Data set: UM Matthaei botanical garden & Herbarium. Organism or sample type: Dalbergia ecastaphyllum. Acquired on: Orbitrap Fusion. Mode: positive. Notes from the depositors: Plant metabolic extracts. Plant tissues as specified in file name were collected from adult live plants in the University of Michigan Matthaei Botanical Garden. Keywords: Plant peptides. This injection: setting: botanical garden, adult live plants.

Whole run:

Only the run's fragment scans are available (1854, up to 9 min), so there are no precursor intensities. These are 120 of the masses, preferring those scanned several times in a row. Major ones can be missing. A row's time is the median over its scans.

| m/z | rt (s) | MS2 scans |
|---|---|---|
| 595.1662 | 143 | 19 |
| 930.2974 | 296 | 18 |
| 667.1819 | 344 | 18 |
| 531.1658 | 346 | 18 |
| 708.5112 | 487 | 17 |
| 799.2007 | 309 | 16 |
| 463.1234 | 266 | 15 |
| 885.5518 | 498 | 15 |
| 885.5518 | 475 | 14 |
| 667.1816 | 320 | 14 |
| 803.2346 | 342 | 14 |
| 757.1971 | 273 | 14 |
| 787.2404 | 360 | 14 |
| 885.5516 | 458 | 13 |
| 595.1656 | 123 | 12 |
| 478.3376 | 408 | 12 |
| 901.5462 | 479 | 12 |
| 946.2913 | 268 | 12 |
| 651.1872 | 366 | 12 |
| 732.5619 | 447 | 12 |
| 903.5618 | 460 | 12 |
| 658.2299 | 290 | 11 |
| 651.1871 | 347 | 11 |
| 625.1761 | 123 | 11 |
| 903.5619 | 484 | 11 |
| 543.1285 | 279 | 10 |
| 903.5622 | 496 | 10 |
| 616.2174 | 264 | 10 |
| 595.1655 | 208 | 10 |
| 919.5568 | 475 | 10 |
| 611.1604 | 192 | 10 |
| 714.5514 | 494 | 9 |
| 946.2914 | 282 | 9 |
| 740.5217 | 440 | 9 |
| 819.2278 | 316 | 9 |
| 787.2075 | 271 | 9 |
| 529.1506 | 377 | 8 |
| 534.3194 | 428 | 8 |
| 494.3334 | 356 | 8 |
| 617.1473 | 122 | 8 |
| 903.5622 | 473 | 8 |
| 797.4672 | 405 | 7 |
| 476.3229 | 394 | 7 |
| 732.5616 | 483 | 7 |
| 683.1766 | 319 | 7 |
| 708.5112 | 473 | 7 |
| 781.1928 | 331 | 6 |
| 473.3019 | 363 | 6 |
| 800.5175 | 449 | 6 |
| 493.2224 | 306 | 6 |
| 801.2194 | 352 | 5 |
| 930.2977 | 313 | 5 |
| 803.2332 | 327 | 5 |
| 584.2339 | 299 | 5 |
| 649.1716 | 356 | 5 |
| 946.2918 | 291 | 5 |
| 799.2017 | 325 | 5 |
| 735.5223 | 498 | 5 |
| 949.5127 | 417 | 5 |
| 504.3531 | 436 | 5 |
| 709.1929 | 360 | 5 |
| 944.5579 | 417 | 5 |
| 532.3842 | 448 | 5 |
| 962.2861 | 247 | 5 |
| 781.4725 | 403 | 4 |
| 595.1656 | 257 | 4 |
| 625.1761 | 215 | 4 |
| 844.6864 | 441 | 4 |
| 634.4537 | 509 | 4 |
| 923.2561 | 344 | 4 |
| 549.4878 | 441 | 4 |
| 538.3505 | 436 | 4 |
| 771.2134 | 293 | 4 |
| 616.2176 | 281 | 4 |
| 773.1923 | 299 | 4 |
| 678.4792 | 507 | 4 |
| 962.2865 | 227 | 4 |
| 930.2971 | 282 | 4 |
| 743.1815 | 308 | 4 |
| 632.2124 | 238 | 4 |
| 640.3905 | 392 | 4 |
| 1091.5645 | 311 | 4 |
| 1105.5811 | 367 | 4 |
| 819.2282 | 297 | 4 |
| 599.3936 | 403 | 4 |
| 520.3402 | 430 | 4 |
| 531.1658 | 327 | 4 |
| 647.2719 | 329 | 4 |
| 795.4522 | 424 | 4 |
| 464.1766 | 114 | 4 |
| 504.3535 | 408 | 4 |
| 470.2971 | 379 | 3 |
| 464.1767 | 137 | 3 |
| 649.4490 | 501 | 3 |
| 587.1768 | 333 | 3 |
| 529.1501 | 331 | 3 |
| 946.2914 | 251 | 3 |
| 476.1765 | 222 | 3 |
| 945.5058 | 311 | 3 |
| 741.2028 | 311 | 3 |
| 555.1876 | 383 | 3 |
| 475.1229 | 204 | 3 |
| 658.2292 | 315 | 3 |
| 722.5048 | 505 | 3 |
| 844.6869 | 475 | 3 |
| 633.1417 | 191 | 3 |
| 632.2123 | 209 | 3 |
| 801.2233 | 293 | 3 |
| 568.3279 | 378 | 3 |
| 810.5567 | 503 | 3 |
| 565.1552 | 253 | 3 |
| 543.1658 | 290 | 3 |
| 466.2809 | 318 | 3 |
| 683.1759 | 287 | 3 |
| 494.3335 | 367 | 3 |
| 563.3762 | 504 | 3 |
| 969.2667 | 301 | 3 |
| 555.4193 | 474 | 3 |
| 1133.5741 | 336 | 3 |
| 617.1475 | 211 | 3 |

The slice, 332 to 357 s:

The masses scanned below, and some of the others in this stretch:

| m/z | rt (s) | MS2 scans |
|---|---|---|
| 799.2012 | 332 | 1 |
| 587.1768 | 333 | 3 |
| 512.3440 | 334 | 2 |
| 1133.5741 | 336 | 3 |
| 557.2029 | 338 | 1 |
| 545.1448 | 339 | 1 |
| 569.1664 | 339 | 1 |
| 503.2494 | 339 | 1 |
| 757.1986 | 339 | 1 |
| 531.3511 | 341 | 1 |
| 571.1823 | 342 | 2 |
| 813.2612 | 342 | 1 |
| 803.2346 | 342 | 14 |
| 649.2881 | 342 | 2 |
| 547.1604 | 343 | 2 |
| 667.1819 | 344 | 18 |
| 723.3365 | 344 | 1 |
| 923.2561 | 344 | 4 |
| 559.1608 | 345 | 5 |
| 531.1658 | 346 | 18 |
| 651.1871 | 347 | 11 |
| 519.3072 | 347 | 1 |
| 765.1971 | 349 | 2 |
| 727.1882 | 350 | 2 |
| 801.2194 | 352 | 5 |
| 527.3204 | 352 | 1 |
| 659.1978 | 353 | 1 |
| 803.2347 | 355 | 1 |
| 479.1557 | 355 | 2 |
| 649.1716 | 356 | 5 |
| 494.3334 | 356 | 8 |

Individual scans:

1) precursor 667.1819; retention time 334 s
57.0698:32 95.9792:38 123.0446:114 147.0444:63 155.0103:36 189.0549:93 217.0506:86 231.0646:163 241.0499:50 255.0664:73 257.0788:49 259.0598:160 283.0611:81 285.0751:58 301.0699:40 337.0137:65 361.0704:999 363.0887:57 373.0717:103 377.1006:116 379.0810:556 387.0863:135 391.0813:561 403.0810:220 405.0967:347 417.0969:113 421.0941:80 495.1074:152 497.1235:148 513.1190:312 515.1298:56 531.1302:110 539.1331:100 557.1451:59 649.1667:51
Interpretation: Ion C37H31O12+, likely [M+H]+ of C37H30O12; structure open. A better scan would help confirm this.
Fragment ions:
  557.1451 C31H25O10+
  539.1331 C31H23O9+
  531.1302 C29H23O10+
  513.1190 C29H21O9+
  497.1235 C29H21O8+
  495.1074 C29H19O8+
  417.0969 C24H17O7+
  405.0967 C23H17O7+
  403.0810 C23H15O7+
  391.0813 C22H15O7+
  387.0863 C23H15O6+
  379.0810 C21H15O7+
  373.0717 C22H13O6+
  361.0704 C21H13O6+
  301.0699 C16H13O6+
  285.0751 C16H13O5+
  283.0611 C16H11O5+
  259.0598 C14H11O5+
  241.0499 C14H9O4+
  231.0646 C13H11O4+
  189.0549 C11H9O3+
  147.0444 C9H7O2+
  123.0446 C7H7O2+

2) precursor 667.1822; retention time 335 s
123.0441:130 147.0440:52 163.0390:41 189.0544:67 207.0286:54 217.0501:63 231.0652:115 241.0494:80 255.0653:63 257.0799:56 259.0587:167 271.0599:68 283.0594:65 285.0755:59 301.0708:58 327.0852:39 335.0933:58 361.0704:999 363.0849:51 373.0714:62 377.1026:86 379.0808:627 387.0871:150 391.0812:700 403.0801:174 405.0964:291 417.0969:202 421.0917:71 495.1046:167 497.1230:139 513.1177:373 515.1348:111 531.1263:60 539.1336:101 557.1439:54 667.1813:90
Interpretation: Ion formula probably C37H31O12+. A better scan would help confirm this.
Fragment ions:
  667.1813 C37H31O12+ precursor
  557.1439 C31H25O10+
  539.1336 C31H23O9+
  515.1348 C29H23O9+
  513.1177 C29H21O9+
  497.1230 C29H21O8+
  421.0917 C23H17O8+
  417.0969 C24H17O7+
  405.0964 C23H17O7+
  391.0812 C22H15O7+
  387.0871 C23H15O6+
  379.0808 C21H15O7+
  377.1026 C22H17O6+
  373.0714 C22H13O6+
  361.0704 C21H13O6+
  301.0708 C16H13O6+
  285.0755 C16H13O5+
  283.0594 C16H11O5+
  271.0599 C15H11O5+
  255.0653 C15H11O4+
  241.0494 C14H9O4+
  231.0652 C13H11O4+
  217.0501 C12H9O4+
  207.0286 C10H7O5+
  189.0544 C11H9O3+
  163.0390 C9H7O3+
  147.0440 C9H7O2+
  123.0441 C7H7O2+

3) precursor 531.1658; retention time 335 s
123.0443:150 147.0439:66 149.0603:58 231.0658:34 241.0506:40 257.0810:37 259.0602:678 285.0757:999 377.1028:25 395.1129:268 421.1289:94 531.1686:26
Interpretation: Ion C30H27O9+, likely [M+H]+ of C30H26O9; structure open. Class: Flavonoids.
Fragment ions:
  531.1686 C30H27O9+ precursor
  421.1289 C24H21O7+
  395.1129 C22H19O7+
  285.0757 C16H13O5+
  259.0602 C14H11O5+
  149.0603 C9H9O2+
  147.0439 C9H7O2+
  123.0443 C7H7O2+
Candidates for C30H26O9 [M+H]+, with the chance of each:
  Oc1ccc(C2Oc3c(c(O)cc(O)c3C3CC(c4ccc(O)c(O)c4)Oc4cc(O)ccc43)CC2O)cc1 (in silico) 6%
  Oc1ccc2c(c1)OC(c1ccc(O)c(O)c1)CC2c1c(O)cc(O)c2c1OC(c1ccc(O)c(O)c1)CC2 (in silico) 4%
  Oc1ccc(C2Oc3c(c(O)cc(O)c3C3c4ccc(O)cc4OC(c4ccc(O)cc4)C3O)CC2O)cc1 3%
  something else 87%

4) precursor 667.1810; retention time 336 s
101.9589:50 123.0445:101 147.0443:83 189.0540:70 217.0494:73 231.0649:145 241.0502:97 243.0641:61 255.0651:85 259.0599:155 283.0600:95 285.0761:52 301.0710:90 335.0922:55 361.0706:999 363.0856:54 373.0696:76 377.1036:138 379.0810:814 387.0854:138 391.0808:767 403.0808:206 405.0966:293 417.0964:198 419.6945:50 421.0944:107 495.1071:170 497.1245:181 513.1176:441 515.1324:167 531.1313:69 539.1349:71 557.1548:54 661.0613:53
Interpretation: Ion C37H31O12+, likely [M+H]+ of C37H30O12; structure open. A better scan would help confirm this.
Fragment ions:
  539.1349 C31H23O9+
  515.1324 C29H23O9+
  513.1176 C29H21O9+
  497.1245 C29H21O8+
  495.1071 C29H19O8+
  417.0964 C24H17O7+
  405.0966 C23H17O7+
  403.0808 C23H15O7+
  391.0808 C22H15O7+
  387.0854 C23H15O6+
  379.0810 C21H15O7+
  363.0856 C21H15O6+
  361.0706 C21H13O6+
  335.0922 C20H15O5+
  301.0710 C16H13O6+
  285.0761 C16H13O5+
  283.0600 C16H11O5+
  259.0599 C14H11O5+
  255.0651 C15H11O4+
  241.0502 C14H9O4+
  231.0649 C13H11O4+
  217.0494 C12H9O4+
  189.0540 C11H9O3+
  147.0443 C9H7O2+
  123.0445 C7H7O2+

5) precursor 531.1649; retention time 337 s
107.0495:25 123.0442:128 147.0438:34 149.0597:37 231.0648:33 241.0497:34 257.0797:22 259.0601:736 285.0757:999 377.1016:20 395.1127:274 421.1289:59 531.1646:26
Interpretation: Ion C30H27O9+, likely [M+H]+ of C30H26O9; structure open. Class: Flavonoids.
Fragment ions:
  531.1646 C30H27O9+ precursor
  421.1289 C24H21O7+
  395.1127 C22H19O7+
  285.0757 C16H13O5+
  259.0601 C14H11O5+
  123.0442 C7H7O2+
Candidates for C30H26O9 [M+H]+, with the chance of each:
  Oc1ccc(C2Oc3c(c(O)cc(O)c3C3CC(c4ccc(O)c(O)c4)Oc4cc(O)ccc43)CC2O)cc1 (in silico) 6%
  Oc1ccc2c(c1)OC(c1ccc(O)c(O)c1)CC2c1c(O)cc(O)c2c1OC(c1ccc(O)c(O)c1)CC2 (in silico) 4%
  Oc1ccc(C2Oc3c(c(O)cc(O)c3C3c4ccc(O)cc4OC(c4ccc(O)cc4)C3O)CC2O)cc1 3%
  something else 87%

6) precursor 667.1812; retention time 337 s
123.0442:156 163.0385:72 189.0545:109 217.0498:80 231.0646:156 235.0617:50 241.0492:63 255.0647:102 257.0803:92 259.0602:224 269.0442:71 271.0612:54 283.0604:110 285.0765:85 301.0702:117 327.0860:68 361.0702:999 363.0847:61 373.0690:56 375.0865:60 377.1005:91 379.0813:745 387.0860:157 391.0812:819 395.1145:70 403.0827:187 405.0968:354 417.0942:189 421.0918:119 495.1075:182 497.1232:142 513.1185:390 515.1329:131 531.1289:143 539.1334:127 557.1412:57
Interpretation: Ion C37H31O12+, likely [M+H]+ of C37H30O12; structure open. A better scan would help confirm this.
Fragment ions:
  539.1334 C31H23O9+
  531.1289 C29H23O10+
  515.1329 C29H23O9+
  513.1185 C29H21O9+
  497.1232 C29H21O8+
  495.1075 C29H19O8+
  421.0918 C23H17O8+
  405.0968 C23H17O7+
  391.0812 C22H15O7+
  387.0860 C23H15O6+
  379.0813 C21H15O7+
  375.0865 C22H15O6+
  361.0702 C21H13O6+
  327.0860 C18H15O6+
  301.0702 C16H13O6+
  285.0765 C16H13O5+
  283.0604 C16H11O5+
  269.0442 C15H9O5+
  259.0602 C14H11O5+
  257.0803 C15H13O4+
  255.0647 C15H11O4+
  241.0492 C14H9O4+
  231.0646 C13H11O4+
  217.0498 C12H9O4+
  189.0545 C11H9O3+
  163.0385 C9H7O3+
  123.0442 C7H7O2+

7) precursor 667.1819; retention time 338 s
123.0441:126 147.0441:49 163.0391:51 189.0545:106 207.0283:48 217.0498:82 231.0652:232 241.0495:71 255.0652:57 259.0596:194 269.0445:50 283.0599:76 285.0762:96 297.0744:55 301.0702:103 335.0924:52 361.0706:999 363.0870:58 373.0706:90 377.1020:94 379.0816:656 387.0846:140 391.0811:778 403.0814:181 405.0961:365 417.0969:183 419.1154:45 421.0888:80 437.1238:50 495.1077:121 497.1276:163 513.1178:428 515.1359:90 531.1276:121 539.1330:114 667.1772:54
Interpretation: Ion C37H31O12+, likely [M+H]+ of C37H30O12; structure open. A better scan would help confirm this.
Fragment ions:
  667.1772 C37H31O12+ precursor
  539.1330 C31H23O9+
  531.1276 C29H23O10+
  513.1178 C29H21O9+
  495.1077 C29H19O8+
  437.1238 C24H21O8+
  417.0969 C24H17O7+
  405.0961 C23H17O7+
  403.0814 C23H15O7+
  391.0811 C22H15O7+
  379.0816 C21H15O7+
  377.1020 C22H17O6+
  373.0706 C22H13O6+
  363.0870 C21H15O6+
  361.0706 C21H13O6+
  335.0924 C20H15O5+
  301.0702 C16H13O6+
  285.0762 C16H13O5+
  283.0599 C16H11O5+
  269.0445 C15H9O5+
  259.0596 C14H11O5+
  255.0652 C15H11O4+
  241.0495 C14H9O4+
  231.0652 C13H11O4+
  217.0498 C12H9O4+
  207.0283 C10H7O5+
  189.0545 C11H9O3+
  163.0391 C9H7O3+
  147.0441 C9H7O2+
  123.0441 C7H7O2+

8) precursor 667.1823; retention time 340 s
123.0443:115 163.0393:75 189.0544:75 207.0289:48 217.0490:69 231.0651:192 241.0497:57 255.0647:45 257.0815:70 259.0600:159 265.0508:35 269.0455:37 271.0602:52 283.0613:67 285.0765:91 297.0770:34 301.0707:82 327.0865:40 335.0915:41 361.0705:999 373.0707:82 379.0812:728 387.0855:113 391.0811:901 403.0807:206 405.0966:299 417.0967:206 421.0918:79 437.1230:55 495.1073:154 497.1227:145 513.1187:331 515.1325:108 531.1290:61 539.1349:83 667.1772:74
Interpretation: Ion C37H31O12+, likely [M+H]+ of C37H30O12; structure open. A better scan would help confirm this.
Fragment ions:
  667.1772 C37H31O12+ precursor
  539.1349 C31H23O9+
  531.1290 C29H23O10+
  515.1325 C29H23O9+
  513.1187 C29H21O9+
  497.1227 C29H21O8+
  495.1073 C29H19O8+
  437.1230 C24H21O8+
  421.0918 C23H17O8+
  417.0967 C24H17O7+
  405.0966 C23H17O7+
  403.0807 C23H15O7+
  391.0811 C22H15O7+
  387.0855 C23H15O6+
  379.0812 C21H15O7+
  373.0707 C22H13O6+
  361.0705 C21H13O6+
  335.0915 C20H15O5+
  301.0707 C16H13O6+
  285.0765 C16H13O5+
  271.0602 C15H11O5+
  259.0600 C14H11O5+
  257.0815 C15H13O4+
  255.0647 C15H11O4+
  241.0497 C14H9O4+
  231.0651 C13H11O4+
  217.0490 C12H9O4+
  207.0289 C10H7O5+
  189.0544 C11H9O3+
  163.0393 C9H7O3+
  123.0443 C7H7O2+

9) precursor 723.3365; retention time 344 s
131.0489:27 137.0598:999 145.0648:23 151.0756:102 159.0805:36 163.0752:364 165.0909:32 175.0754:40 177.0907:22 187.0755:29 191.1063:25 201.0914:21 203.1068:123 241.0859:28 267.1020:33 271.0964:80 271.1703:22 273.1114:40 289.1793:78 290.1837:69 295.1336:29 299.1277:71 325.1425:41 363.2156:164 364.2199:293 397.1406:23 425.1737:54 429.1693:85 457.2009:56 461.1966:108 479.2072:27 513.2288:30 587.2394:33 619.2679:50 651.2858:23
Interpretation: Tentatively COc1cc(CC(CO)C(CO)Cc2cc(OC)c(O)c(-c3cc(CC(CO)C(CO)Cc4ccc(O)c(OC)c4)cc(OC)c3O)c2)ccc1O or a related isomer (C40H50O12, [M+H]+).
Fragment ions:
  619.2679 C39H39O7+
  461.1966 C28H29O6+
  457.2009 C29H29O5+
  429.1693 C27H25O5+
  425.1737 C28H25O4+
  299.1277 C18H19O4+
  289.1793 C18H25O3+
  271.0964 C16H15O4+
  203.1068 C13H15O2+
  163.0752 C10H11O2+
  151.0756 C9H11O2+
  137.0598 C8H9O2+
Candidates for C40H50O12 [M+H]+, with the chance of each:
  COc1cc(CC(CO)C(CO)Cc2cc(OC)c(O)c(-c3cc(CC(CO)C(CO)Cc4ccc(O)c(OC)c4)cc(OC)c3O)c2)ccc1O 31%
  COc1cc(CC(CO)C(COOCC(Cc2ccc(O)c(OC)c2)C(CO)Cc2ccc(O)c(OC)c2)Cc2ccc(O)c(OC)c2)ccc1O 7%
  something else 62%

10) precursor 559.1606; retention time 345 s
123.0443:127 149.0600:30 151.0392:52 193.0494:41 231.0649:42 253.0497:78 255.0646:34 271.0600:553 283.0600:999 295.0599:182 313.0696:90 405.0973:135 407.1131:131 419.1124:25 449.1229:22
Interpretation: Ion C31H27O10+, likely [M+H]+ of C31H26O10; structure open.
Fragment ions:
  407.1131 C23H19O7+
  405.0973 C23H17O7+
  295.0599 C17H11O5+
  283.0600 C16H11O5+
  271.0600 C15H11O5+
  253.0497 C15H9O4+
  231.0649 C13H11O4+
  193.0494 C10H9O4+
  151.0392 C8H7O3+
  123.0443 C7H7O2+

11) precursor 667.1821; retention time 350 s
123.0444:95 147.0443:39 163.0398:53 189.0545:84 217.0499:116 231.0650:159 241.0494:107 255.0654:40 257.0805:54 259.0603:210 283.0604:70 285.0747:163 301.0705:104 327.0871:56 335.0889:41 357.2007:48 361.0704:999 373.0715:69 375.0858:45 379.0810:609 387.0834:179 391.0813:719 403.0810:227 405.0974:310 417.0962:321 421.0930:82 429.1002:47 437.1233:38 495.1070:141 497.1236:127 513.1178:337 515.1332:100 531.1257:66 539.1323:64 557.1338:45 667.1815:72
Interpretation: Ion C37H31O12+, likely [M+H]+ of C37H30O12; structure open. A better scan would help confirm this.
Fragment ions:
  667.1815 C37H31O12+ precursor
  539.1323 C31H23O9+
  515.1332 C29H23O9+
  513.1178 C29H21O9+
  497.1236 C29H21O8+
  495.1070 C29H19O8+
  421.0930 C23H17O8+
  417.0962 C24H17O7+
  405.0974 C23H17O7+
  403.0810 C23H15O7+
  391.0813 C22H15O7+
  379.0810 C21H15O7+
  375.0858 C22H15O6+
  373.0715 C22H13O6+
  361.0704 C21H13O6+
  327.0871 C18H15O6+
  301.0705 C16H13O6+
  283.0604 C16H11O5+
  259.0603 C14H11O5+
  257.0805 C15H13O4+
  255.0654 C15H11O4+
  241.0494 C14H9O4+
  231.0650 C13H11O4+
  217.0499 C12H9O4+
  189.0545 C11H9O3+
  163.0398 C9H7O3+
  123.0444 C7H7O2+

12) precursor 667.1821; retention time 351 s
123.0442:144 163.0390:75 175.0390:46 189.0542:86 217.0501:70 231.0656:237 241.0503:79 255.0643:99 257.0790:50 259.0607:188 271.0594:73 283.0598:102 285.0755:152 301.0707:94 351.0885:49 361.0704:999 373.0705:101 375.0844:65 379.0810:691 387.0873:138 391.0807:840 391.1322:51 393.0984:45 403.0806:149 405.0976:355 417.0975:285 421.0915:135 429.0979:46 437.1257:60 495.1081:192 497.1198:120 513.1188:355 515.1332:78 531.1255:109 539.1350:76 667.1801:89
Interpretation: Ion formula probably C37H31O12+. A better scan would help confirm this.
Fragment ions:
  667.1801 C37H31O12+ precursor
  539.1350 C31H23O9+
  515.1332 C29H23O9+
  513.1188 C29H21O9+
  495.1081 C29H19O8+
  429.0979 C25H17O7+
  421.0915 C23H17O8+
  417.0975 C24H17O7+
  405.0976 C23H17O7+
  403.0806 C23H15O7+
  391.1322 C27H19O3+
  391.0807 C22H15O7+
  387.0873 C23H15O6+
  379.0810 C21H15O7+
  373.0705 C22H13O6+
  361.0704 C21H13O6+
  301.0707 C16H13O6+
  285.0755 C16H13O5+
  283.0598 C16H11O5+
  271.0594 C15H11O5+
  259.0607 C14H11O5+
  241.0503 C14H9O4+
  231.0656 C13H11O4+
  217.0501 C12H9O4+
  189.0542 C11H9O3+
  175.0390 C10H7O3+
  163.0390 C9H7O3+
  123.0442 C7H7O2+

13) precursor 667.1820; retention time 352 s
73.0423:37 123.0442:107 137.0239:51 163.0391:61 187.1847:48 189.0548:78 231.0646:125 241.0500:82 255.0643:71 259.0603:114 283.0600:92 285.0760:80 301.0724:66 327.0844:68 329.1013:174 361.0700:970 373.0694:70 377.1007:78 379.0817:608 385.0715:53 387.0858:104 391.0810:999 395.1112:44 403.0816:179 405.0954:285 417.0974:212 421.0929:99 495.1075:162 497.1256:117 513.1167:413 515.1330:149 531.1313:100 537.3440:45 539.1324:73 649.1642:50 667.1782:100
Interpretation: Ion formula probably C37H31O12+. A better scan would help confirm this.
Fragment ions:
  667.1782 C37H31O12+ precursor
  539.1324 C31H23O9+
  515.1330 C29H23O9+
  513.1167 C29H21O9+
  495.1075 C29H19O8+
  421.0929 C23H17O8+
  417.0974 C24H17O7+
  403.0816 C23H15O7+
  391.0810 C22H15O7+
  387.0858 C23H15O6+
  385.0715 C23H13O6+
  379.0817 C21H15O7+
  361.0700 C21H13O6+
  329.1013 C18H17O6+
  285.0760 C16H13O5+
  283.0600 C16H11O5+
  259.0603 C14H11O5+
  255.0643 C15H11O4+
  241.0500 C14H9O4+
  231.0646 C13H11O4+
  189.0548 C11H9O3+
  163.0391 C9H7O3+
  137.0239 C7H5O3+
  123.0442 C7H7O2+

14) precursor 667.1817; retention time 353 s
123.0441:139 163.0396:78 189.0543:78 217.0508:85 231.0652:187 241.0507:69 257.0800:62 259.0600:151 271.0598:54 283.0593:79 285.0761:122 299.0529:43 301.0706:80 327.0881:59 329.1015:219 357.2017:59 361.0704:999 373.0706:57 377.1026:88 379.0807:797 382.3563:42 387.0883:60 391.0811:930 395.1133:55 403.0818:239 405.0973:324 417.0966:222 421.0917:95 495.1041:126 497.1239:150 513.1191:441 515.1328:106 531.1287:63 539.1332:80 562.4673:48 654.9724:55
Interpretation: Ion C37H31O12+, likely [M+H]+ of C37H30O12; structure open. A better scan would help confirm this.
Fragment ions:
  539.1332 C31H23O9+
  531.1287 C29H23O10+
  515.1328 C29H23O9+
  513.1191 C29H21O9+
  497.1239 C29H21O8+
  421.0917 C23H17O8+
  417.0966 C24H17O7+
  405.0973 C23H17O7+
  403.0818 C23H15O7+
  395.1133 C22H19O7+
  391.0811 C22H15O7+
  379.0807 C21H15O7+
  377.1026 C22H17O6+
  373.0706 C22H13O6+
  361.0704 C21H13O6+
  329.1015 C18H17O6+
  301.0706 C16H13O6+
  285.0761 C16H13O5+
  283.0593 C16H11O5+
  271.0598 C15H11O5+
  259.0600 C14H11O5+
  257.0800 C15H13O4+
  231.0652 C13H11O4+
  189.0543 C11H9O3+
  163.0396 C9H7O3+
  123.0441 C7H7O2+

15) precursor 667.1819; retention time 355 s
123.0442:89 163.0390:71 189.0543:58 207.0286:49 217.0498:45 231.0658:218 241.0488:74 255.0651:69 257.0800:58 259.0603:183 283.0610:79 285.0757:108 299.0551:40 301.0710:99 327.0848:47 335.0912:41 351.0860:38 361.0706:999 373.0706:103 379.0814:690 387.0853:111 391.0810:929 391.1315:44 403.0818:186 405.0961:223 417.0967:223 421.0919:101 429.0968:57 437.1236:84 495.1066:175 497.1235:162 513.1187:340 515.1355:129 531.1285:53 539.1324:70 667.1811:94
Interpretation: Ion C37H31O12+, likely [M+H]+ of C37H30O12; structure open. A better scan would help confirm this.
Fragment ions:
  667.1811 C37H31O12+ precursor
  539.1324 C31H23O9+
  531.1285 C29H23O10+
  513.1187 C29H21O9+
  497.1235 C29H21O8+
  495.1066 C29H19O8+
  437.1236 C24H21O8+
  429.0968 C25H17O7+
  421.0919 C23H17O8+
  417.0967 C24H17O7+
  405.0961 C23H17O7+
  403.0818 C23H15O7+
  391.0810 C22H15O7+
  387.0853 C23H15O6+
  379.0814 C21H15O7+
  373.0706 C22H13O6+
  361.0706 C21H13O6+
  335.0912 C20H15O5+
  301.0710 C16H13O6+
  299.0551 C16H11O6+
  285.0757 C16H13O5+
  283.0610 C16H11O5+
  259.0603 C14H11O5+
  257.0800 C15H13O4+
  255.0651 C15H11O4+
  241.0488 C14H9O4+
  231.0658 C13H11O4+
  217.0498 C12H9O4+
  207.0286 C10H7O5+
  189.0543 C11H9O3+
  163.0390 C9H7O3+
  123.0442 C7H7O2+

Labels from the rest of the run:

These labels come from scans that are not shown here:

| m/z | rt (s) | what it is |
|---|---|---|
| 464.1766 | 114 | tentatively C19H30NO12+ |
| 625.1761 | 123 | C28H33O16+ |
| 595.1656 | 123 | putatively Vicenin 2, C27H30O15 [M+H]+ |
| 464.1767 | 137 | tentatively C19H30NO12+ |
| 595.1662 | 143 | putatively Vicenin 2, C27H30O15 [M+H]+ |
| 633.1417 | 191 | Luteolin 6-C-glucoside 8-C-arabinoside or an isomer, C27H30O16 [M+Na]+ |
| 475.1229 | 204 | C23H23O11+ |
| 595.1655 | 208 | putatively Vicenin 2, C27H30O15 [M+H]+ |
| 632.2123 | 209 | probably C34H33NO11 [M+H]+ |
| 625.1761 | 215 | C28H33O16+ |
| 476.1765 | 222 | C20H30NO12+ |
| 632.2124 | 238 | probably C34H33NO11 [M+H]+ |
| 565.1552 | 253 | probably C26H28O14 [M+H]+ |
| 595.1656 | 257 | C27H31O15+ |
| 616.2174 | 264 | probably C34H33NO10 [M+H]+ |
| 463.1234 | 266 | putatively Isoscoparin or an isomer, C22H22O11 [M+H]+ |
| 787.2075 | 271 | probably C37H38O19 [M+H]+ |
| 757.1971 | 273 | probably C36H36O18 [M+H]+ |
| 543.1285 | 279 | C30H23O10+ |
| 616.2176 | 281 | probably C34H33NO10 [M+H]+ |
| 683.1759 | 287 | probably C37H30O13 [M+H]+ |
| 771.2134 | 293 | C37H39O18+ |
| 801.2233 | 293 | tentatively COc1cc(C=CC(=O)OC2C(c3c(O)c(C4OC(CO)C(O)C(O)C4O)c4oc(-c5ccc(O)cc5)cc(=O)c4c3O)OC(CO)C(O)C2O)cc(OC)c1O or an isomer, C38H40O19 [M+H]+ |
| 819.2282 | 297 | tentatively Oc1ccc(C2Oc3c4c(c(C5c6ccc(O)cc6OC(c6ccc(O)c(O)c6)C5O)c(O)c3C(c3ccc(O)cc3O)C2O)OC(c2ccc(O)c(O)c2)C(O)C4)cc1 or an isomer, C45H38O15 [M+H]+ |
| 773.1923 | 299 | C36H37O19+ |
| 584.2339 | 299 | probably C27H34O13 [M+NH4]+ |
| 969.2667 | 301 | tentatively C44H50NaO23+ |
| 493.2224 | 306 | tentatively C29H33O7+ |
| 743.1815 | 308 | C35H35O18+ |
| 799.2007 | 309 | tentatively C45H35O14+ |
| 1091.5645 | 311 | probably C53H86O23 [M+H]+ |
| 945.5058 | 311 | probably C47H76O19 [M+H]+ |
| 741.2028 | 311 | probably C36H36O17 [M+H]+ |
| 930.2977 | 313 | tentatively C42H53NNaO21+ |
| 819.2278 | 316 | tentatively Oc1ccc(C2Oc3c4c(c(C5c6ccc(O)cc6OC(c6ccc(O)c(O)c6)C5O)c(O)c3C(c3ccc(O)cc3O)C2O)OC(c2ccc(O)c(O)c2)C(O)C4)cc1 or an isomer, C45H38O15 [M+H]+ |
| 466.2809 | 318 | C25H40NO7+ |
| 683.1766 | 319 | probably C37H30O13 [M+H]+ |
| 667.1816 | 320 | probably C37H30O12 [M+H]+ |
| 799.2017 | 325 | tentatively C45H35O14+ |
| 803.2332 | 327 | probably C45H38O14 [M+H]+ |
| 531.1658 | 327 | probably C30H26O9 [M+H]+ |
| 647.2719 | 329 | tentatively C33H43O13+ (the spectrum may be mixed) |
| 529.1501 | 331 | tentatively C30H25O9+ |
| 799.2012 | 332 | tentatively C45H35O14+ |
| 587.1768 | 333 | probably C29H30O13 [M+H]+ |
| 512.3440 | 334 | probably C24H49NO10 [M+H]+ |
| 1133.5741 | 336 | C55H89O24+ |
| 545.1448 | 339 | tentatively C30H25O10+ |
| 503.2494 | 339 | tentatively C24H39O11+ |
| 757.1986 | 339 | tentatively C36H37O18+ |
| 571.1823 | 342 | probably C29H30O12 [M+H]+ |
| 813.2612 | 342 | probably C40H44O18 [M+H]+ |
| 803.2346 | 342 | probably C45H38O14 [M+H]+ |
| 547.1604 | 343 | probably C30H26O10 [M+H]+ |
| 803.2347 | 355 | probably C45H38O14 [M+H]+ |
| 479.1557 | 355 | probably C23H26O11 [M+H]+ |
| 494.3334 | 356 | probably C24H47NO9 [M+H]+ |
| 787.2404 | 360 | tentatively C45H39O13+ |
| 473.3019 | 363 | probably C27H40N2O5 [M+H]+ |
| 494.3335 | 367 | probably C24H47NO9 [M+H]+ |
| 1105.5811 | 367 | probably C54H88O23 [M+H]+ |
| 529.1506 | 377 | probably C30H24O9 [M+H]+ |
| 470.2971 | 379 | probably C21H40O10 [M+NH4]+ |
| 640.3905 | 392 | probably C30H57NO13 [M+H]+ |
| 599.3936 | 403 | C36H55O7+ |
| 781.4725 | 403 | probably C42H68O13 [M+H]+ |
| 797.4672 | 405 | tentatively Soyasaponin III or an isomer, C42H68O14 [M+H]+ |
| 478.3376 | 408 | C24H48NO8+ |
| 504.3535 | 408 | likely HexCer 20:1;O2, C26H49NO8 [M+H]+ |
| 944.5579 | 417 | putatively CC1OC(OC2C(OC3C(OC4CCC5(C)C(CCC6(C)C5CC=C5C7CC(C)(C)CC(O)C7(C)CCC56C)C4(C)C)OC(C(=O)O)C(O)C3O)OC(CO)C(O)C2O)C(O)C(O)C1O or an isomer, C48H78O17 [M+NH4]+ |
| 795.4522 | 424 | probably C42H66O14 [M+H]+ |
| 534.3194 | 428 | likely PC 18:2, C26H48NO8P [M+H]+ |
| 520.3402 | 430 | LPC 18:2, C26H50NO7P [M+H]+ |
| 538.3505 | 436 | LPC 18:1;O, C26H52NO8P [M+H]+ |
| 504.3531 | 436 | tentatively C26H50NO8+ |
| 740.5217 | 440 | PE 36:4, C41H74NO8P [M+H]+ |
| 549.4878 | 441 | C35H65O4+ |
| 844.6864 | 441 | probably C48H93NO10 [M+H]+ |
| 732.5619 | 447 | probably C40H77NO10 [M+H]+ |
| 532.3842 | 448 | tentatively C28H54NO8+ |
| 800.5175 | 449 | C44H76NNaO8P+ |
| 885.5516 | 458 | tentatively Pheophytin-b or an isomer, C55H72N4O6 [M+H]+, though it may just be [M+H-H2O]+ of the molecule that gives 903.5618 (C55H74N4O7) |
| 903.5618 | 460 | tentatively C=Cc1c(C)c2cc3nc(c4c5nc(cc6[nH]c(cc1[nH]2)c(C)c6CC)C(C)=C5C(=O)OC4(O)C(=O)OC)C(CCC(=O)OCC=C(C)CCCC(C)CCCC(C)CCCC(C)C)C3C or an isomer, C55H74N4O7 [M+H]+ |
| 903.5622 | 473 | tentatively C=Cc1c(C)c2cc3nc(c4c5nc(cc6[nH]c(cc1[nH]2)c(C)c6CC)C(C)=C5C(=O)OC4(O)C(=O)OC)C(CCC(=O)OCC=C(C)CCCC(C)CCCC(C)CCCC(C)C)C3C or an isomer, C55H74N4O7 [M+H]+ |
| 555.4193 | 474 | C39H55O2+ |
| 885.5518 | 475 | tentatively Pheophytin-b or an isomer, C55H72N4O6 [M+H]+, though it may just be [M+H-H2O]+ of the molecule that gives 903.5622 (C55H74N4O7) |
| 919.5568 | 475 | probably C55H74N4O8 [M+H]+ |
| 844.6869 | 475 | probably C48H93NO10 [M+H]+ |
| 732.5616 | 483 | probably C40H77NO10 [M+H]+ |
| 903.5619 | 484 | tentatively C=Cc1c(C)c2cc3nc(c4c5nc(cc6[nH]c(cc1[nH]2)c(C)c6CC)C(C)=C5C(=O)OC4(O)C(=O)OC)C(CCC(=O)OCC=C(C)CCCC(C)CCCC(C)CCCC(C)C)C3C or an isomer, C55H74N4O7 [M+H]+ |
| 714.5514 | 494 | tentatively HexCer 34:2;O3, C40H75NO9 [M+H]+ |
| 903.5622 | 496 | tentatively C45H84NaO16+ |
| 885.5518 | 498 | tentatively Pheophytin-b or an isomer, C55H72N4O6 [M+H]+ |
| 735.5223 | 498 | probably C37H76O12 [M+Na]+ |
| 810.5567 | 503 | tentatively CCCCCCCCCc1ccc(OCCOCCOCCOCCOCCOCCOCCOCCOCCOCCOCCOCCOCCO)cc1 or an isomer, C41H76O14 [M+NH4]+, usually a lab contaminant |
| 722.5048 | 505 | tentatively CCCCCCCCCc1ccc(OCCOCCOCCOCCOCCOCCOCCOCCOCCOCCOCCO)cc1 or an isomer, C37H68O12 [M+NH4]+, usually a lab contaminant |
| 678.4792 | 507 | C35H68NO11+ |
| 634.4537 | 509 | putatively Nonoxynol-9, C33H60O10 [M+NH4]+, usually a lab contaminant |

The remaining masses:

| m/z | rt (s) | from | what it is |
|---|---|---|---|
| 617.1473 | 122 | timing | probably [M+Na]+ of the molecule that gives 595.1656 (putatively Vicenin 2) |
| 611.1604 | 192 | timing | probably [M+H]+ of the molecule that gives 633.1417 (Luteolin 6-C-glucoside 8-C-arabinoside or an isomer) |
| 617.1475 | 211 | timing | probably [M+Na]+ of the molecule that gives 595.1655 (putatively Vicenin 2) |
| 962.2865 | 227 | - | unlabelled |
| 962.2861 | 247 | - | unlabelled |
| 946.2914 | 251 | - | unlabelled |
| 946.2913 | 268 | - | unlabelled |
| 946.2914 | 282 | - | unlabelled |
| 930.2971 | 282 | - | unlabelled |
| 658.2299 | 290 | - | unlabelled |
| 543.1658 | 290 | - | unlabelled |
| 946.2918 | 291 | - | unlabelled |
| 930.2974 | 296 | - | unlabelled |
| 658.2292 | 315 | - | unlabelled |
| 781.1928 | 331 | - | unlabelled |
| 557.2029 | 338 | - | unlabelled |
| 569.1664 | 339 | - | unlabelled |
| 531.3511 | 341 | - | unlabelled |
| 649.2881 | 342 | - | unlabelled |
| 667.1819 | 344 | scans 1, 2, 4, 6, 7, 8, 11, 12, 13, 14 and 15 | probably C37H30O12 [M+H]+ |
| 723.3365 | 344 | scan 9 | tentatively COc1cc(CC(CO)C(CO)Cc2cc(OC)c(O)c(-c3cc(CC(CO)C(CO)Cc4ccc(O)c(OC)c4)cc(OC)c3O)c2)ccc1O or an isomer, C40H50O12 [M+H]+ |
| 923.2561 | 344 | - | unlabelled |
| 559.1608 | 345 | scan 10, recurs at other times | probably C31H26O10 [M+H]+ (perhaps background, or a peak's tail) |
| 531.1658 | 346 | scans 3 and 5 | probably C30H26O9 [M+H]+ |
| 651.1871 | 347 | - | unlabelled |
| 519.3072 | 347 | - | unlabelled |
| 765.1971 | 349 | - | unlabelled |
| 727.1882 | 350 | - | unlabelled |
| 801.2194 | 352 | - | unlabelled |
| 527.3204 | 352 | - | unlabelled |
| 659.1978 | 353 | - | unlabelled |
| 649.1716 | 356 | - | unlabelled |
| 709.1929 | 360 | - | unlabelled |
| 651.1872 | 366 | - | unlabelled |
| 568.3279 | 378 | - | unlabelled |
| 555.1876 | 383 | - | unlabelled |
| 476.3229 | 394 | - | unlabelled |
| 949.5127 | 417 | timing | probably [M+Na]+ of the molecule that gives 944.5579 (C48H78O17) |
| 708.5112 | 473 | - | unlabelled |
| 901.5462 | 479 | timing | probably [M+H-H2O]+ of the molecule that gives 919.5568 (C55H74N4O8) |
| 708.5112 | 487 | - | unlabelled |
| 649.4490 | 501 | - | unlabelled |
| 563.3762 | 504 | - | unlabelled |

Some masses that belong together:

- At 123 s, 2 masses probably come from one molecule, putatively Vicenin 2 (C27H30O15): 595.1656 [M+H]+ and 617.1473 [M+Na]+.
- At 191 s, 2 masses probably come from one molecule, Luteolin 6-C-glucoside 8-C-arabinoside or an isomer (C27H30O16): 633.1417 [M+Na]+ and 611.1604 [M+H]+.
- At 208 s, 2 masses probably come from one molecule, putatively Vicenin 2 (C27H30O15): 595.1655 [M+H]+ and 617.1475 [M+Na]+.
- At 417 s, 2 masses probably come from one molecule, putatively CC1OC(OC2C(OC3C(OC4CCC5(C)C(CCC6(C)C5CC=C5C7CC(C)(C)CC(O)C7(C)CCC56C)C4(C)C)OC(C(=O)O)C(O)C3O)OC(CO)C(O)C2O)C(O)C(O)C1O or an isomer (C48H78O17): 944.5579 [M+NH4]+ and 949.5127 [M+Na]+.
- At 475 s, 2 masses probably come from one molecule, C55H74N4O8: 919.5568 [M+H]+ and 901.5462 [M+H-H2O]+.